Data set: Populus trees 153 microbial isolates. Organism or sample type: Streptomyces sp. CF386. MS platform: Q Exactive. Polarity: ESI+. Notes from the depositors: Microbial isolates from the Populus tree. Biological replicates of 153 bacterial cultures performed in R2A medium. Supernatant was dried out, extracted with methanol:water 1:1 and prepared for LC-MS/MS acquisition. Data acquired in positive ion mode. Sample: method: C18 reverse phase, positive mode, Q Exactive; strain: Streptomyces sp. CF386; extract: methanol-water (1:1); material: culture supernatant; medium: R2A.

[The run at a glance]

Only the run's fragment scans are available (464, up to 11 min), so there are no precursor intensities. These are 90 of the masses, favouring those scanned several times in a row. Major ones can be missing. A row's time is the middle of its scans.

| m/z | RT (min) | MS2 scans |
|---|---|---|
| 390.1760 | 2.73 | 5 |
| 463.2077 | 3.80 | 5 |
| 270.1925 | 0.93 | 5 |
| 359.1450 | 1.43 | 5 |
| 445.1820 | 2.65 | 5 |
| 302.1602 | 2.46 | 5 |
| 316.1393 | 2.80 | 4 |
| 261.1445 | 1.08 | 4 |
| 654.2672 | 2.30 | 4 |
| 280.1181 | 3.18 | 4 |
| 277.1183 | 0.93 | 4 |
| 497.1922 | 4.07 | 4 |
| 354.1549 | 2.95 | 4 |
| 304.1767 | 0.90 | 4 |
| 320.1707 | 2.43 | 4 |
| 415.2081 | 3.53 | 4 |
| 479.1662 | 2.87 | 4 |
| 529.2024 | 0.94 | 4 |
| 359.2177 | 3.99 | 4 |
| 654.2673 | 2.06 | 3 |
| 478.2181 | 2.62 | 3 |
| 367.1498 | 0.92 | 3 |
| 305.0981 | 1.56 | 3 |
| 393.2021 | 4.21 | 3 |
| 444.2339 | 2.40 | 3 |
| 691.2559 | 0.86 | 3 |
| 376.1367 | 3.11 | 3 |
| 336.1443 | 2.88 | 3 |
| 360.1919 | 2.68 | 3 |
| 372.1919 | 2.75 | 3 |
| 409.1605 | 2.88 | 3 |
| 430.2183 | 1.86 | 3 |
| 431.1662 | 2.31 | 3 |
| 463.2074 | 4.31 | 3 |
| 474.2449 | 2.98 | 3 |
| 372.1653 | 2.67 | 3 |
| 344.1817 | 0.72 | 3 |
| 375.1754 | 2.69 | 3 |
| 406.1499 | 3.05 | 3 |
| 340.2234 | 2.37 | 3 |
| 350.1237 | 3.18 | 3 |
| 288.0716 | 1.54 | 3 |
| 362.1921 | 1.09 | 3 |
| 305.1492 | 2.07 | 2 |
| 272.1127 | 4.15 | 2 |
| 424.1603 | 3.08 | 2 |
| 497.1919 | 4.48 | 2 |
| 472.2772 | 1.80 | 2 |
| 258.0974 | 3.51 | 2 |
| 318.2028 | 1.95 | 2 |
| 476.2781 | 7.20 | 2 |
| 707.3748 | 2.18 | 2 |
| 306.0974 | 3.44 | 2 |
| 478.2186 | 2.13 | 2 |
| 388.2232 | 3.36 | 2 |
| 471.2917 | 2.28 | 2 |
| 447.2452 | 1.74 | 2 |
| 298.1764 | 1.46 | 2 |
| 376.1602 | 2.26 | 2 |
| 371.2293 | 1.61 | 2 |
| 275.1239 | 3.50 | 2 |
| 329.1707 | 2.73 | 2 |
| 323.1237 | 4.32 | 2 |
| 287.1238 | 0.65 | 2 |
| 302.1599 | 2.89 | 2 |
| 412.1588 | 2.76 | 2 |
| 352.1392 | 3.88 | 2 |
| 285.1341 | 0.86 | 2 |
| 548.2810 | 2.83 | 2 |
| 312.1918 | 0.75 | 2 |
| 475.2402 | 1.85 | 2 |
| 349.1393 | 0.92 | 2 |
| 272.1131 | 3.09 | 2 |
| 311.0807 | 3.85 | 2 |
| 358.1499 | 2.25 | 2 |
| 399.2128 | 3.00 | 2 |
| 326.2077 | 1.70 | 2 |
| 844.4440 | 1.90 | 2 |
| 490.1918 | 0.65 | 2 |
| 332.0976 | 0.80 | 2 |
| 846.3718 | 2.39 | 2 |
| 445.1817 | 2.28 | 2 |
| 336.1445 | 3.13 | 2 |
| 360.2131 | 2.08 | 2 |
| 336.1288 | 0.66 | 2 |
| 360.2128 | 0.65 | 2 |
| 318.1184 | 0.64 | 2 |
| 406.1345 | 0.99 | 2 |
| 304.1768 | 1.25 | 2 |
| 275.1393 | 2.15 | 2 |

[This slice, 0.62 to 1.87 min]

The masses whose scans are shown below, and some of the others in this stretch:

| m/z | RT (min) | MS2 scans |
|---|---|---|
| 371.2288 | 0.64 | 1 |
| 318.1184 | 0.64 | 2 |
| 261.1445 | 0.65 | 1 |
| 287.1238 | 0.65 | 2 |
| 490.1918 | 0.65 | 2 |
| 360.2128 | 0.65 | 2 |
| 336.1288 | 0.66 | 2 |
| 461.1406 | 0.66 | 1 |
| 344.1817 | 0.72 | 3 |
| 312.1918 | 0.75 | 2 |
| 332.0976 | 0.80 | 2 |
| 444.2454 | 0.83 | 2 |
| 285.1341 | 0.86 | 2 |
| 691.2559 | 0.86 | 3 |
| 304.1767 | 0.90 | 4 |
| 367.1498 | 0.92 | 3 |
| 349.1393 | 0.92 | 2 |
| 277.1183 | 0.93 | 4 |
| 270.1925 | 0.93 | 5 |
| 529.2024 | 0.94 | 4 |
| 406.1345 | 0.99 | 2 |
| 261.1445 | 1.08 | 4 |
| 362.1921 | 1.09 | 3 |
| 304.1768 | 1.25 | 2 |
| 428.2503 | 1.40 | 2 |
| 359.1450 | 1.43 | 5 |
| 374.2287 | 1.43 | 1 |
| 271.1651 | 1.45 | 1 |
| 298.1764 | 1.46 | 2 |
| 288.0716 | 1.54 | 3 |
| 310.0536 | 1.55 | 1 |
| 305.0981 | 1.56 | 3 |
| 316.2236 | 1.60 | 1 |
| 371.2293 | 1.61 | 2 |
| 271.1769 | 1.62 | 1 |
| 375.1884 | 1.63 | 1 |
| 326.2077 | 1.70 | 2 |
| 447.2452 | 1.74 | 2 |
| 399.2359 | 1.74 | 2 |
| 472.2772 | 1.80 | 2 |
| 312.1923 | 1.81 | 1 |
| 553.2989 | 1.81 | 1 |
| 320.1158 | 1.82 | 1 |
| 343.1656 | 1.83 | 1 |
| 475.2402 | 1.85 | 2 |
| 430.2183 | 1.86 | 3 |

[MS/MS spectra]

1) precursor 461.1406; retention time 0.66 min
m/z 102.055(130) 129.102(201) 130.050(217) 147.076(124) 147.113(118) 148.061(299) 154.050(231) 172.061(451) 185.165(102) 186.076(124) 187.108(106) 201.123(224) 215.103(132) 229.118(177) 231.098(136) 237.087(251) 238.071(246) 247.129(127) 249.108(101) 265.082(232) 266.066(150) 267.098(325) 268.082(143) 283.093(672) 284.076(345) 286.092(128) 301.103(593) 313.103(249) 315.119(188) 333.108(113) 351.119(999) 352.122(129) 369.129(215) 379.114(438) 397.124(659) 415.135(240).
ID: Formula C18H24N2O12 ([M+H]+), rings plus double bonds: 8. No structure assigned.
Peaks: 102.055 C4H8NO2+ | 129.102 C6H13N2O+ | 130.050 C5H8NO3+ | 147.076 C5H11N2O3+ | 147.113 C6H15N2O2+ | 148.061 C5H10NO4+ | 154.050 C7H8NO3+ | 172.061 C7H10NO4+ | 185.165 C10H21N2O+ | 186.076 C8H12NO4+ | 187.108 C8H15N2O3+ | 201.123 C9H17N2O3+ | 215.103 C9H15N2O4+ | 229.118 C10H17N2O4+ | 231.098 C9H15N2O5+ | 237.087 C11H13N2O4+ | 238.071 C11H12NO5+ | 247.129 C10H19N2O5+ | 249.108 C9H17N2O6+ | 265.082 C12H13N2O5+ | 266.066 C12H12NO6+ | 267.098 C12H15N2O5+ | 268.082 C12H14NO6+ | 283.093 C12H15N2O6+ | 284.076 C12H14NO7+ | 286.092 C12H16NO7+ | 301.103 C12H17N2O7+ | 313.103 C13H17N2O7+ | 315.119 C13H19N2O7+ | 333.108 C16H17N2O6+ | 351.119 C16H19N2O7+ | 369.129 C16H21N2O8+ | 379.114 C17H19N2O8+ | 397.124 C17H21N2O9+ | 415.135 C17H23N2O10+

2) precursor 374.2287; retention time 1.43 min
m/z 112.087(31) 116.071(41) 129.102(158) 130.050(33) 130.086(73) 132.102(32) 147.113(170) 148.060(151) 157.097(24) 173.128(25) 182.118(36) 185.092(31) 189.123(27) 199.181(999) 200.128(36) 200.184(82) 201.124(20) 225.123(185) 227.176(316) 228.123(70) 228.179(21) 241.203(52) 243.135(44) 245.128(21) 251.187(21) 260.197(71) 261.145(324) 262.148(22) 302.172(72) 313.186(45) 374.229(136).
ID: C17H32N3O6+; most likely C17H31N3O6 as [M+H]+. No structure assigned.
Possible structures for C17H31N3O6 [M+H]+ (probability): Leu-Leu-Glu, CC(C)CC(N)C(=O)NC(CC(C)C)C(=O)NC(CCC(=O)O)C(=O)O 0.15 | Ile-Ile-Glu, CCC(C)C(N)C(=O)NC(C(=O)NC(CCC(=O)O)C(=O)O)C(C)CC 0.06 | Ile-Leu-Glu, CCC(C)C(N)C(=O)NC(CC(C)C)C(=O)NC(CCC(=O)O)C(=O)O 0.04 | Leu-Ile-Glu, CCC(C)C(NC(=O)C(N)CC(C)C)C(=O)NC(CCC(=O)O)C(=O)O 0.03 | not listed 0.72
Peaks: 116.071 C5H10NO2+ | 129.102 C6H13N2O+ | 130.086 C6H12NO2+ | 147.113 C6H15N2O2+ | 148.060 C5H10NO4+ | 199.181 C11H23N2O+ | 225.123 C11H17N2O3+ | 227.176 C12H23N2O2+ | 228.123 C11H18NO4+ | 243.135 C11H19N2O4+ | 260.197 C12H26N3O3+ | 261.145 C11H21N2O5+ | 302.172 C13H24N3O5+ | 374.229 C17H32N3O6+ precursor

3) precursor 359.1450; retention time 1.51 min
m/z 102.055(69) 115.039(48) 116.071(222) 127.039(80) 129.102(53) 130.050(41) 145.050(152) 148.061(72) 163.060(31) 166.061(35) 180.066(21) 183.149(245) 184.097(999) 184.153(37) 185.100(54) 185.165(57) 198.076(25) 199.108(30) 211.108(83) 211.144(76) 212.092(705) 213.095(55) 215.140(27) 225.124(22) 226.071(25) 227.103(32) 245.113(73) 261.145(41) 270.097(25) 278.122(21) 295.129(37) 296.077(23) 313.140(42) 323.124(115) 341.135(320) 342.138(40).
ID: C15H23N2O8+; most likely C15H22N2O8 as [M+H]+. No structure assigned.
Peaks: 102.055 C4H8NO2+ | 115.039 C5H7O3+ | 116.071 C5H10NO2+ | 127.039 C6H7O3+ | 129.102 C6H13N2O+ | 130.050 C5H8NO3+ | 145.050 C6H9O4+ | 148.061 C5H10NO4+ | 183.149 C10H19N2O+ | 184.097 C9H14NO3+ | 211.108 C10H15N2O3+ | 211.144 C11H19N2O2+ | 212.092 C10H14NO4+ | 245.113 C10H17N2O5+ | 261.145 C11H21N2O5+ | 313.140 C14H21N2O6+ | 323.124 C15H19N2O6+ | 341.135 C15H21N2O7+

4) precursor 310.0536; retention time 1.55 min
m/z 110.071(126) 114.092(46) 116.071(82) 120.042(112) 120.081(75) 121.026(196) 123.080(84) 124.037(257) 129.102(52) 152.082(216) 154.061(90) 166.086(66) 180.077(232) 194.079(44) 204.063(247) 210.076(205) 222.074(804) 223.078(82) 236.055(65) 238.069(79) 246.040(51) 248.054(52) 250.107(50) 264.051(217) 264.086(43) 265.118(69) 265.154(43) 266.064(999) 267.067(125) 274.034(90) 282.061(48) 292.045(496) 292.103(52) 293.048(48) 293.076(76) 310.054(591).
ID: C11H13NNaO8+; most likely C11H13NO8 as [M+Na]+. No structure assigned.
Peaks: 116.071 C5H10NO2+ | 120.042 C5H7NNaO+ | 120.081 C8H10N+ | 121.026 C5H6NaO2+ | 123.080 C8H11O+ | 124.037 C4H7NNaO2+ | 194.079 C8H13NNaO3+ | 204.063 C9H11NNaO3+ | 222.074 C9H13NNaO4+ | 236.055 C11H10NO5+ | 238.069 C9H13NNaO5+ | 248.054 C10H11NNaO5+ | 266.064 C10H13NNaO6+ | 310.054 C11H13NNaO8+ precursor

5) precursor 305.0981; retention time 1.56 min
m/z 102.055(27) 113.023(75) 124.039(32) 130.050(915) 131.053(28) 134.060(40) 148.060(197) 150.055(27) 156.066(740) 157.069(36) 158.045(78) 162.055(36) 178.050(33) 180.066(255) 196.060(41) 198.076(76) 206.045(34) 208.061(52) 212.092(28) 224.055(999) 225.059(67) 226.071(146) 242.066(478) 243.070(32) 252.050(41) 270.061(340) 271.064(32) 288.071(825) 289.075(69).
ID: Elutes with scan 4, and the two masses fit one molecule, C11H13NO8, as [M+Na]+ there and [M+NH4]+ here. That would make the ion C11H17N2O8+.
Peaks: 113.023 C5H5O3+ | 130.050 C5H8NO3+ | 148.060 C5H10NO4+ | 156.066 C7H10NO3+ | 158.045 C6H8NO4+ | 180.066 C9H10NO3+ | 196.060 C9H10NO4+ | 198.076 C9H12NO4+ | 208.061 C10H10NO4+ | 224.055 C10H10NO5+ | 226.071 C10H12NO5+ | 242.066 C10H12NO6+ | 252.050 C11H10NO6+ | 270.061 C11H12NO7+ | 288.071 C11H14NO8+

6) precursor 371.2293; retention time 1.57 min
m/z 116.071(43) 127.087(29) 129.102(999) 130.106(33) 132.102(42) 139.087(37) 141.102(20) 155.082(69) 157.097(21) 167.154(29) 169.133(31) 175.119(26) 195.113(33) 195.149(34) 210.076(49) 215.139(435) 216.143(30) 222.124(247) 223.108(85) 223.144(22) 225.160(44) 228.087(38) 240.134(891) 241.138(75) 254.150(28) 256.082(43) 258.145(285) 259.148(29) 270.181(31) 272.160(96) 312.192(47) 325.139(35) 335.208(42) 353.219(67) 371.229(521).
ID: Composition C17H31N4O5+; not identified further.
Peaks: 116.071 C5H10NO2+ | 129.102 C6H13N2O+ | 132.102 C6H14NO2+ | 155.082 C7H11N2O2+ | 210.076 C10H12NO4+ | 215.139 C10H19N2O3+ | 222.124 C11H16N3O2+ | 223.108 C11H15N2O3+ | 225.160 C12H21N2O2+ | 240.134 C11H18N3O3+ | 258.145 C11H20N3O4+ | 272.160 C12H22N3O4+ | 312.192 C15H26N3O4+ | 335.208 C17H27N4O3+ | 353.219 C17H29N4O4+ | 371.229 C17H31N4O5+ precursor

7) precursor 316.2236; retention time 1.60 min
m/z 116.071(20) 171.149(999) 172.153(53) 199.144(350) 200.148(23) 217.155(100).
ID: Likely CC(C)C(N)C(=O)NC(C(=O)NC(C(=O)O)C(C)C)C(C)C or a close isomer (C15H29N3O4, [M+H]+).
Peaks: 171.149 C9H19N2O+ | 199.144 C10H19N2O2+ | 217.155 C10H21N2O3+

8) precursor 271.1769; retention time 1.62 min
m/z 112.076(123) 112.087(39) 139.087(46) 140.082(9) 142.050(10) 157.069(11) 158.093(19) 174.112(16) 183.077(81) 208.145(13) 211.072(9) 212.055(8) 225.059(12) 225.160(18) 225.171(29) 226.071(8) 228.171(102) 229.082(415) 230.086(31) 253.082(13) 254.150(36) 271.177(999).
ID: Losses from the precursor: HNCO to 228.171. Fragments with one fitting formula: 139.087 C7H11N2O+, 112.087 C5H10N3+, 112.076 C6H10NO+.

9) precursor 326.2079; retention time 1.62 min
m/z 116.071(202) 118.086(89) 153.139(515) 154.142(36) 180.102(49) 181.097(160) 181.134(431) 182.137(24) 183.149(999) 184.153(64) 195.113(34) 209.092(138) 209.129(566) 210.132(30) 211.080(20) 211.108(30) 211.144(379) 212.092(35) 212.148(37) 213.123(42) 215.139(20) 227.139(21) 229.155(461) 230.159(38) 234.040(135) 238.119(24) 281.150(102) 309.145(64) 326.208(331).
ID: C16H28N3O4+; most likely C16H27N3O4 as [M+H]+. No structure assigned.
Peaks: 116.071 C5H10NO2+ | 118.086 C5H12NO2+ | 153.139 C9H17N2+ | 180.102 C10H14NO2+ | 181.097 C9H13N2O2+ | 181.134 C10H17N2O+ | 183.149 C10H19N2O+ | 209.092 C10H13N2O3+ | 209.129 C11H17N2O2+ | 211.144 C11H19N2O2+ | 213.123 C10H17N2O3+ | 229.155 C11H21N2O3+ | 281.150 C14H21N2O4+ | 326.208 C16H28N3O4+ precursor

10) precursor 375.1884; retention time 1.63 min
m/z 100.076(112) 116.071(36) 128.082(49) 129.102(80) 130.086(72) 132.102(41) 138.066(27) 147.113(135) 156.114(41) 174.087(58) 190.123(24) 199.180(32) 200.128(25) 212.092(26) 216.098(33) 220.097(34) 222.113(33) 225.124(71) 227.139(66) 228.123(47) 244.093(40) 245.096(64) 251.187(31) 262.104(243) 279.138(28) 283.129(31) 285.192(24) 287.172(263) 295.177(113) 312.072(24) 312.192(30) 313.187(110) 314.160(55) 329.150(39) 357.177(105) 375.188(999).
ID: Ion formula probably C15H27N4O7+.
Peaks: 100.076 C5H10NO+ | 116.071 C5H10NO2+ | 128.082 C5H10N3O+ | 129.102 C6H13N2O+ | 130.086 C6H12NO2+ | 132.102 C6H14NO2+ | 138.066 C6H8N3O+ | 147.113 C6H15N2O2+ | 156.114 C7H14N3O+ | 174.087 C6H12N3O3+ | 190.123 C12H16NO+ | 199.180 C11H23N2O+ | 200.128 C10H18NO3+ | 212.092 C10H14NO4+ | 216.098 C8H14N3O4+ | 220.097 C12H14NO3+ | 222.113 C12H16NO3+ | 225.124 C11H17N2O3+ | 227.139 C11H19N2O3+ | 228.123 C11H18NO4+ | 244.093 C9H14N3O5+ | 251.187 C13H23N4O+ | 262.104 C9H16N3O6+ | 283.129 C13H19N2O5+ | 285.192 C13H25N4O3+ | 287.172 C12H23N4O4+ | 295.177 C14H23N4O3+ | 313.187 C14H25N4O4+ | 357.177 C15H25N4O6+ | 375.188 C15H27N4O7+ precursor

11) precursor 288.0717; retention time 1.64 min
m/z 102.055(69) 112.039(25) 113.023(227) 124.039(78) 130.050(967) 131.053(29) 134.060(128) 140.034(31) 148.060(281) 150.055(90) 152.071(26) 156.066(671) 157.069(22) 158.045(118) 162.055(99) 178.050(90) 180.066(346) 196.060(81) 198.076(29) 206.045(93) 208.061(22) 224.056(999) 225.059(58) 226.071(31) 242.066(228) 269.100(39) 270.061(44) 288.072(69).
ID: Comes out with scan 4, and the two masses fit one molecule, C11H13NO8, as [M+Na]+ there and [M+H]+ here. The ion is then C11H14NO8+.
Peaks: 102.055 C4H8NO2+ | 113.023 C5H5O3+ | 124.039 C6H6NO2+ | 130.050 C5H8NO3+ | 134.060 C8H8NO+ | 148.060 C5H10NO4+ | 150.055 C8H8NO2+ | 156.066 C7H10NO3+ | 158.045 C6H8NO4+ | 162.055 C9H8NO2+ | 178.050 C9H8NO3+ | 180.066 C9H10NO3+ | 196.060 C9H10NO4+ | 206.045 C10H8NO4+ | 224.056 C10H10NO5+ | 242.066 C10H12NO6+ | 270.061 C11H12NO7+ | 288.072 C11H14NO8+ precursor

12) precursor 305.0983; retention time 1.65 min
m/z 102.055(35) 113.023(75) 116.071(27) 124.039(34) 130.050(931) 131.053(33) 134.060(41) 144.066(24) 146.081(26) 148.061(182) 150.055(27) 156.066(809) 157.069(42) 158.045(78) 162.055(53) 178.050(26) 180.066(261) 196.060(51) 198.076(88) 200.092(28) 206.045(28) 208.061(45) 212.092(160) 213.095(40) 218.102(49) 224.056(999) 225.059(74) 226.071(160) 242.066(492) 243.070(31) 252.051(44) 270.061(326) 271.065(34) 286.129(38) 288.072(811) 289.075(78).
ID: Appears at about the same time as scan 4, and together they fit one molecule, C11H13NO8, as [M+Na]+ there and [M+NH4]+ here. That would make the ion C11H17N2O8+.
Peaks: 113.023 C5H5O3+ | 130.050 C5H8NO3+ | 134.060 C8H8NO+ | 148.061 C5H10NO4+ | 156.066 C7H10NO3+ | 158.045 C6H8NO4+ | 162.055 C9H8NO2+ | 180.066 C9H10NO3+ | 196.060 C9H10NO4+ | 198.076 C9H12NO4+ | 208.061 C10H10NO4+ | 212.092 C10H14NO4+ | 218.102 C9H16NO5+ | 224.056 C10H10NO5+ | 226.071 C10H12NO5+ | 242.066 C10H12NO6+ | 252.051 C11H10NO6+ | 270.061 C11H12NO7+ | 288.072 C11H14NO8+

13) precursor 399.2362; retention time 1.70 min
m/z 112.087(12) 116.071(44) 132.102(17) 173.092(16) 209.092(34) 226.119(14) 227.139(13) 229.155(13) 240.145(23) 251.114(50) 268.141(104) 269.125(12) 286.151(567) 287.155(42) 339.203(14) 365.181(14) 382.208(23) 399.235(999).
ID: C17H31N6O5+; most likely C17H30N6O5 as [M+H]+. No structure assigned.
Peaks: 116.071 C5H10NO2+ | 209.092 C10H13N2O3+ | 240.145 C10H18N5O2+ | 251.114 C11H15N4O3+ | 268.141 C11H18N5O3+ | 286.151 C11H20N5O4+ | 382.208 C17H28N5O5+ | 399.235 C17H31N6O5+ precursor

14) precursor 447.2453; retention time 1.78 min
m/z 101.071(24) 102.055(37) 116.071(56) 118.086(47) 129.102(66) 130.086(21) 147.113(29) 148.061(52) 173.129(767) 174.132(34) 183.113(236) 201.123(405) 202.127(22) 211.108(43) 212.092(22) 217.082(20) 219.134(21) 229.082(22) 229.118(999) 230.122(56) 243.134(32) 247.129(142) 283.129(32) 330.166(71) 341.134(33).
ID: Composition C19H35N4O8+; not identified further. Another ion of the same compound would help confirm this.
Peaks: 116.071 C5H10NO2+ | 118.086 C5H12NO2+ | 129.102 C6H13N2O+ | 148.061 C5H10NO4+ | 173.129 C8H17N2O2+ | 183.113 C9H15N2O2+ | 201.123 C9H17N2O3+ | 211.108 C10H15N2O3+ | 229.118 C10H17N2O4+ | 247.129 C10H19N2O5+ | 330.166 C14H24N3O6+

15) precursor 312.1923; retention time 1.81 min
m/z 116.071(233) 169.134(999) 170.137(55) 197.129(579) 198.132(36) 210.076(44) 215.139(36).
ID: [M+H]+ of C15H25N3O4; a weak lead is Pro-Val-Pro, CC(C)C(NC(=O)C1CCCN1)C(=O)N1CCCC1C(=O)O or something close to it. Class: Carboxylic acids and derivatives.
Possible structures for C15H25N3O4 [M+H]+ (probability): Pro-Val-Pro, CC(C)C(NC(=O)C1CCCN1)C(=O)N1CCCC1C(=O)O 0.30 | Val-pro-pro, CC(C)C(N)C(=O)N1CCCC1C(=O)N1CCCC1C(=O)O 0.11 | not listed 0.59
Peaks: 116.071 C5H10NO2+ | 169.134 C9H17N2O+ | 197.129 C10H17N2O2+ | 210.076 C10H12NO4+

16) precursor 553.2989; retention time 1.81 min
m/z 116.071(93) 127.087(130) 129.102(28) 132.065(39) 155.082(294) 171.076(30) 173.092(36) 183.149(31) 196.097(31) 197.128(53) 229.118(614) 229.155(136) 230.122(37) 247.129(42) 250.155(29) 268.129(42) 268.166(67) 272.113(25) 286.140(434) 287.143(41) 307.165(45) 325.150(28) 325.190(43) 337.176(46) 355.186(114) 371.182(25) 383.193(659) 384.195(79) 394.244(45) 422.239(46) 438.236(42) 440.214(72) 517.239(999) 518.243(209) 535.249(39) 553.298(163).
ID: C25H41N6O8+; most likely C25H40N6O8 as [M+H]+. No structure assigned. Class: Polypeptides.
Peaks: 116.071 C5H10NO2+ | 127.087 C6H11N2O+ | 155.082 C7H11N2O2+ | 197.128 C10H17N2O2+ | 229.118 C10H17N2O4+ | 229.155 C11H21N2O3+ | 247.129 C10H19N2O5+ | 268.129 C12H18N3O4+ | 268.166 C13H22N3O3+ | 286.140 C12H20N3O5+ | 307.165 C16H23N2O4+ | 337.176 C17H25N2O5+ | 355.186 C17H27N2O6+ | 383.193 C17H27N4O6+ | 422.239 C20H32N5O5+ | 440.214 C19H30N5O7+ | 553.298 C25H41N6O8+ precursor

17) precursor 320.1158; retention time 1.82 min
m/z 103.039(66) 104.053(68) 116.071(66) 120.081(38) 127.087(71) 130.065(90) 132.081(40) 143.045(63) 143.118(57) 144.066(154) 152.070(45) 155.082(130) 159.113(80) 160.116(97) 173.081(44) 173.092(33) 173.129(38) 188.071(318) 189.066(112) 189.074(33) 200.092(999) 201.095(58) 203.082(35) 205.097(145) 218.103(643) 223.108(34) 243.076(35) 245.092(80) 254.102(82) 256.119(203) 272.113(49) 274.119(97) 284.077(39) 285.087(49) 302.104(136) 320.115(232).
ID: Ion formula probably C13H22NO6S+. Another ion of the same compound would help confirm this.
Peaks: 103.039 C4H7O3+ | 104.053 C4H10NS+ | 116.071 C5H10NO2+ | 130.065 C9H8N+ | 132.081 C9H10N+ | 144.066 C6H10NO3+ | 152.070 C8H10NO2+ | 160.116 C8H18NS+ | 173.081 C8H13O4+ | 188.071 C11H10NO2+ | 200.092 C9H14NO4+ | 218.103 C9H16NO5+ | 254.102 C12H16NO5+ | 256.119 C12H18NO5+ | 272.113 C12H18NO6+ | 320.115 C13H22NO6S+ precursor

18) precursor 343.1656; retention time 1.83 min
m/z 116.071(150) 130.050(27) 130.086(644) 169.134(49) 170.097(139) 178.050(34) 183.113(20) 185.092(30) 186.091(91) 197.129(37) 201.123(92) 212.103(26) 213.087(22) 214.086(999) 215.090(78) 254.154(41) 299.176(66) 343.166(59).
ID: Ion formula probably C19H23N2O4+. Another ion of the same compound would help confirm this.
Peaks: 116.071 C5H10NO2+ | 130.086 C6H12NO2+ | 169.134 C9H17N2O+ | 170.097 C12H12N+ | 186.091 C12H12NO+ | 201.123 C9H17N2O3+ | 214.086 C13H12NO2+ | 254.154 C17H20NO+ | 299.176 C18H23N2O2+ | 343.166 C19H23N2O4+ precursor

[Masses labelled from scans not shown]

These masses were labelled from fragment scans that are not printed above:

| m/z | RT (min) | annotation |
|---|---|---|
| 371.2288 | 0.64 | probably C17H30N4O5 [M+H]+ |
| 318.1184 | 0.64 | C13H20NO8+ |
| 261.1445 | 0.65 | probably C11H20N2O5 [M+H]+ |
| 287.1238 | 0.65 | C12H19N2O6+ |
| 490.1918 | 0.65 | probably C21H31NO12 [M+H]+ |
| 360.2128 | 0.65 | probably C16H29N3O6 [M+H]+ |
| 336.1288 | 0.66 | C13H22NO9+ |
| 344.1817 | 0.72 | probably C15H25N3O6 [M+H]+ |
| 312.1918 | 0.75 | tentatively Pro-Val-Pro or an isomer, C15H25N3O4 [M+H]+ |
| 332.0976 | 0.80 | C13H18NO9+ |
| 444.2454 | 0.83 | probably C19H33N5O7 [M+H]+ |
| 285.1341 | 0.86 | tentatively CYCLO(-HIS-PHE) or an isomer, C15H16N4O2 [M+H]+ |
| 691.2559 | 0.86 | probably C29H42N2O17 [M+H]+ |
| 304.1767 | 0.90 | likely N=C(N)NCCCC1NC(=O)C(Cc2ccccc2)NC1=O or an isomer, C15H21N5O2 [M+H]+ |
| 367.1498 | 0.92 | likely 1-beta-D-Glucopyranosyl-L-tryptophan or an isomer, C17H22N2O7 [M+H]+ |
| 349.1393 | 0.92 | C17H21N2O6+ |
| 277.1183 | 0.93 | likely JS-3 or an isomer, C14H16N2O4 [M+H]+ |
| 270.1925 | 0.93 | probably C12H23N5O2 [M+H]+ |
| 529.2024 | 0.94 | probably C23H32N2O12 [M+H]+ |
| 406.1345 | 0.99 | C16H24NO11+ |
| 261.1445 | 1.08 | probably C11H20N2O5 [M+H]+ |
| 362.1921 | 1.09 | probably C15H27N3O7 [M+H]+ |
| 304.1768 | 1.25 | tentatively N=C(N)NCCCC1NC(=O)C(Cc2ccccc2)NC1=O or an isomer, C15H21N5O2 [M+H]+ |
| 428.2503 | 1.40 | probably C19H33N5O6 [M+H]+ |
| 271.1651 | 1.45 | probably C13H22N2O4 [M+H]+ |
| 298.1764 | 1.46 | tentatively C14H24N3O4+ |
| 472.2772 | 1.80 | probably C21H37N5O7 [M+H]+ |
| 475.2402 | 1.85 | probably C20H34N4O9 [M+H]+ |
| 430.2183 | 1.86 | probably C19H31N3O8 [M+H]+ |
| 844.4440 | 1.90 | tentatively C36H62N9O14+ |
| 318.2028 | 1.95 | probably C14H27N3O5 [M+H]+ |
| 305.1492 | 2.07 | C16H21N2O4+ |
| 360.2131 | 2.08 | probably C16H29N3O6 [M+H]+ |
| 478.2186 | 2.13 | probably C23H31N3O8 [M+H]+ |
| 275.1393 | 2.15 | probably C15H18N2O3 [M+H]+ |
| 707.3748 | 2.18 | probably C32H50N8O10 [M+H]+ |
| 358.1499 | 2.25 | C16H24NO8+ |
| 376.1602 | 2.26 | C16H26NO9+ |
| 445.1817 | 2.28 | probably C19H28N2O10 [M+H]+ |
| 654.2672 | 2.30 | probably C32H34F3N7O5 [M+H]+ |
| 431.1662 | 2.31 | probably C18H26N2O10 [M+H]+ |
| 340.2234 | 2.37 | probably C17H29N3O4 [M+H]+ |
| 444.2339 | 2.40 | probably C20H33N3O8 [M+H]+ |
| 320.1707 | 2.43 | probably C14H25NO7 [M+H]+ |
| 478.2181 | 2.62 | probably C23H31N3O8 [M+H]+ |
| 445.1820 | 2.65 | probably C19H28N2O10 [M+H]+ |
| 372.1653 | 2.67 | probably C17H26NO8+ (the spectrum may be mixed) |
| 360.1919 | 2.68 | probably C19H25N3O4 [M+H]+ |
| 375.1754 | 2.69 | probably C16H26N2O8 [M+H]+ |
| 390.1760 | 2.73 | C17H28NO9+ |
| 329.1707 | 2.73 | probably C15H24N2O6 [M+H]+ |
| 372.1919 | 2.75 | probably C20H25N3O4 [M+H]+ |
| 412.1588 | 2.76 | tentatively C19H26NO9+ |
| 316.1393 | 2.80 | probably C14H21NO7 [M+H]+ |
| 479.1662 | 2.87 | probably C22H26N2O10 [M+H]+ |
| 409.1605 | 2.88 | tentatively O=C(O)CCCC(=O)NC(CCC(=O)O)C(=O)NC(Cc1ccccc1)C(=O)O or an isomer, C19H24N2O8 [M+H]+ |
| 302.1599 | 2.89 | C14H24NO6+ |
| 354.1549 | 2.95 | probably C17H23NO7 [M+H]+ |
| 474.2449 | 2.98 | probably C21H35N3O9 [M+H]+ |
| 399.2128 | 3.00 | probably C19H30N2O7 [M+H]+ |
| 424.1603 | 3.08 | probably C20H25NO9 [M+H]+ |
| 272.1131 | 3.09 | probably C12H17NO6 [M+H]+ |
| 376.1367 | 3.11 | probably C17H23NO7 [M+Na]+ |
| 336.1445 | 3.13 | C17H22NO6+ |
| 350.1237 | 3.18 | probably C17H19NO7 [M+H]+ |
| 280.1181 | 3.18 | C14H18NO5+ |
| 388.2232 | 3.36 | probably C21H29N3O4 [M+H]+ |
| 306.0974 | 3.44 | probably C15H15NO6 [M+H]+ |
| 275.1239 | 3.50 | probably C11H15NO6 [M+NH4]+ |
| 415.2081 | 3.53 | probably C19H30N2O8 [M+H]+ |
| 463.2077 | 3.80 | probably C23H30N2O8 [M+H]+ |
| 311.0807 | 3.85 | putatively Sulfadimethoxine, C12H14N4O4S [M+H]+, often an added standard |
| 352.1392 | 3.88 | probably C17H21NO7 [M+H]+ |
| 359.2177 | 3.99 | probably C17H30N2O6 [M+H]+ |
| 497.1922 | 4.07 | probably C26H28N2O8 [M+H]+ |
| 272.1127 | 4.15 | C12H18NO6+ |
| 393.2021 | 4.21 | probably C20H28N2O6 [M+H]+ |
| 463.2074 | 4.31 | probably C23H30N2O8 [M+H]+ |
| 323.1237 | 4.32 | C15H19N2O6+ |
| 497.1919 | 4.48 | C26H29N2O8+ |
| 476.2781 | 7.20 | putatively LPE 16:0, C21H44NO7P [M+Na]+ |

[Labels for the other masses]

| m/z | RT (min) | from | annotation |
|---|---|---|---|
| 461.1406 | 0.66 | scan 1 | probably C18H24N2O12 [M+H]+ |
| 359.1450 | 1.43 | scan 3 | probably C15H22N2O8 [M+H]+ |
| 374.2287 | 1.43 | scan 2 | probably C17H31N3O6 [M+H]+ |
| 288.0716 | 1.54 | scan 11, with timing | probably [M+H]+ of the molecule that gives 305.0981 (C11H13NO8) |
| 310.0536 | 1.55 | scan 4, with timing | probably [M+Na]+ of the molecule that gives 305.0981 (C11H13NO8) |
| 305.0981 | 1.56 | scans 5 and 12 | probably C11H13NO8 [M+NH4]+ |
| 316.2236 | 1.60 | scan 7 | likely CC(C)C(N)C(=O)NC(C(=O)NC(C(=O)O)C(C)C)C(C)C or an isomer, C15H29N3O4 [M+H]+ |
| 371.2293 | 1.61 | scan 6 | C17H31N4O5+ |
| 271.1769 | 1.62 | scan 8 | unlabelled |
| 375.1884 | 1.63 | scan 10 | tentatively C15H27N4O7+ |
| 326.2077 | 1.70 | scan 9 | probably C16H27N3O4 [M+H]+ |
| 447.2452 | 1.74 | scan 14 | probably C19H35N4O8+ |
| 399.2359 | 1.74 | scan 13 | probably C17H30N6O5 [M+H]+ |
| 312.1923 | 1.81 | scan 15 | tentatively Pro-Val-Pro or an isomer, C15H25N3O4 [M+H]+ |
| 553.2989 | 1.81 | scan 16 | probably C25H40N6O8 [M+H]+ |
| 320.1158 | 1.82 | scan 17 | tentatively C13H22NO6S+ |
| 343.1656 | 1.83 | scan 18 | tentatively C19H23N2O4+ |
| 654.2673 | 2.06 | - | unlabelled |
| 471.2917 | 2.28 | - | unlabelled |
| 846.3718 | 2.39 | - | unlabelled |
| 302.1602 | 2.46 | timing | probably [M+H-H2O]+ of the molecule that gives 320.1707 (C14H25NO7) |
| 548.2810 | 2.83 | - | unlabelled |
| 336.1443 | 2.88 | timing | probably [M+H-H2O]+ of the molecule that gives 354.1549 (C17H23NO7) |
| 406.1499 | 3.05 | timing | probably [M+H-H2O]+ of the molecule that gives 424.1603 (C20H25NO9) |
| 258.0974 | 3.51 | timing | probably [M+H]+ of the molecule that gives 275.1239 (C11H15NO6) |

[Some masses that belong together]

- At 1.56 min, 3 masses probably come from one molecule, C11H13NO8: 305.0981 [M+NH4]+, 288.0716 [M+H]+ and 310.0536 [M+Na]+.
- At 2.43 min, 2 masses probably come from one molecule, C14H25NO7: 320.1707 [M+H]+ and 302.1602 [M+H-H2O]+.
- At 2.95 min, 2 masses probably come from one molecule, C17H23NO7: 354.1549 [M+H]+ and 336.1443 [M+H-H2O]+.
- At 3.08 min, 2 masses probably come from one molecule, C20H25NO9: 424.1603 [M+H]+ and 406.1499 [M+H-H2O]+.
- At 3.50 min, 2 masses probably come from one molecule, C11H15NO6: 275.1239 [M+NH4]+ and 258.0974 [M+H]+.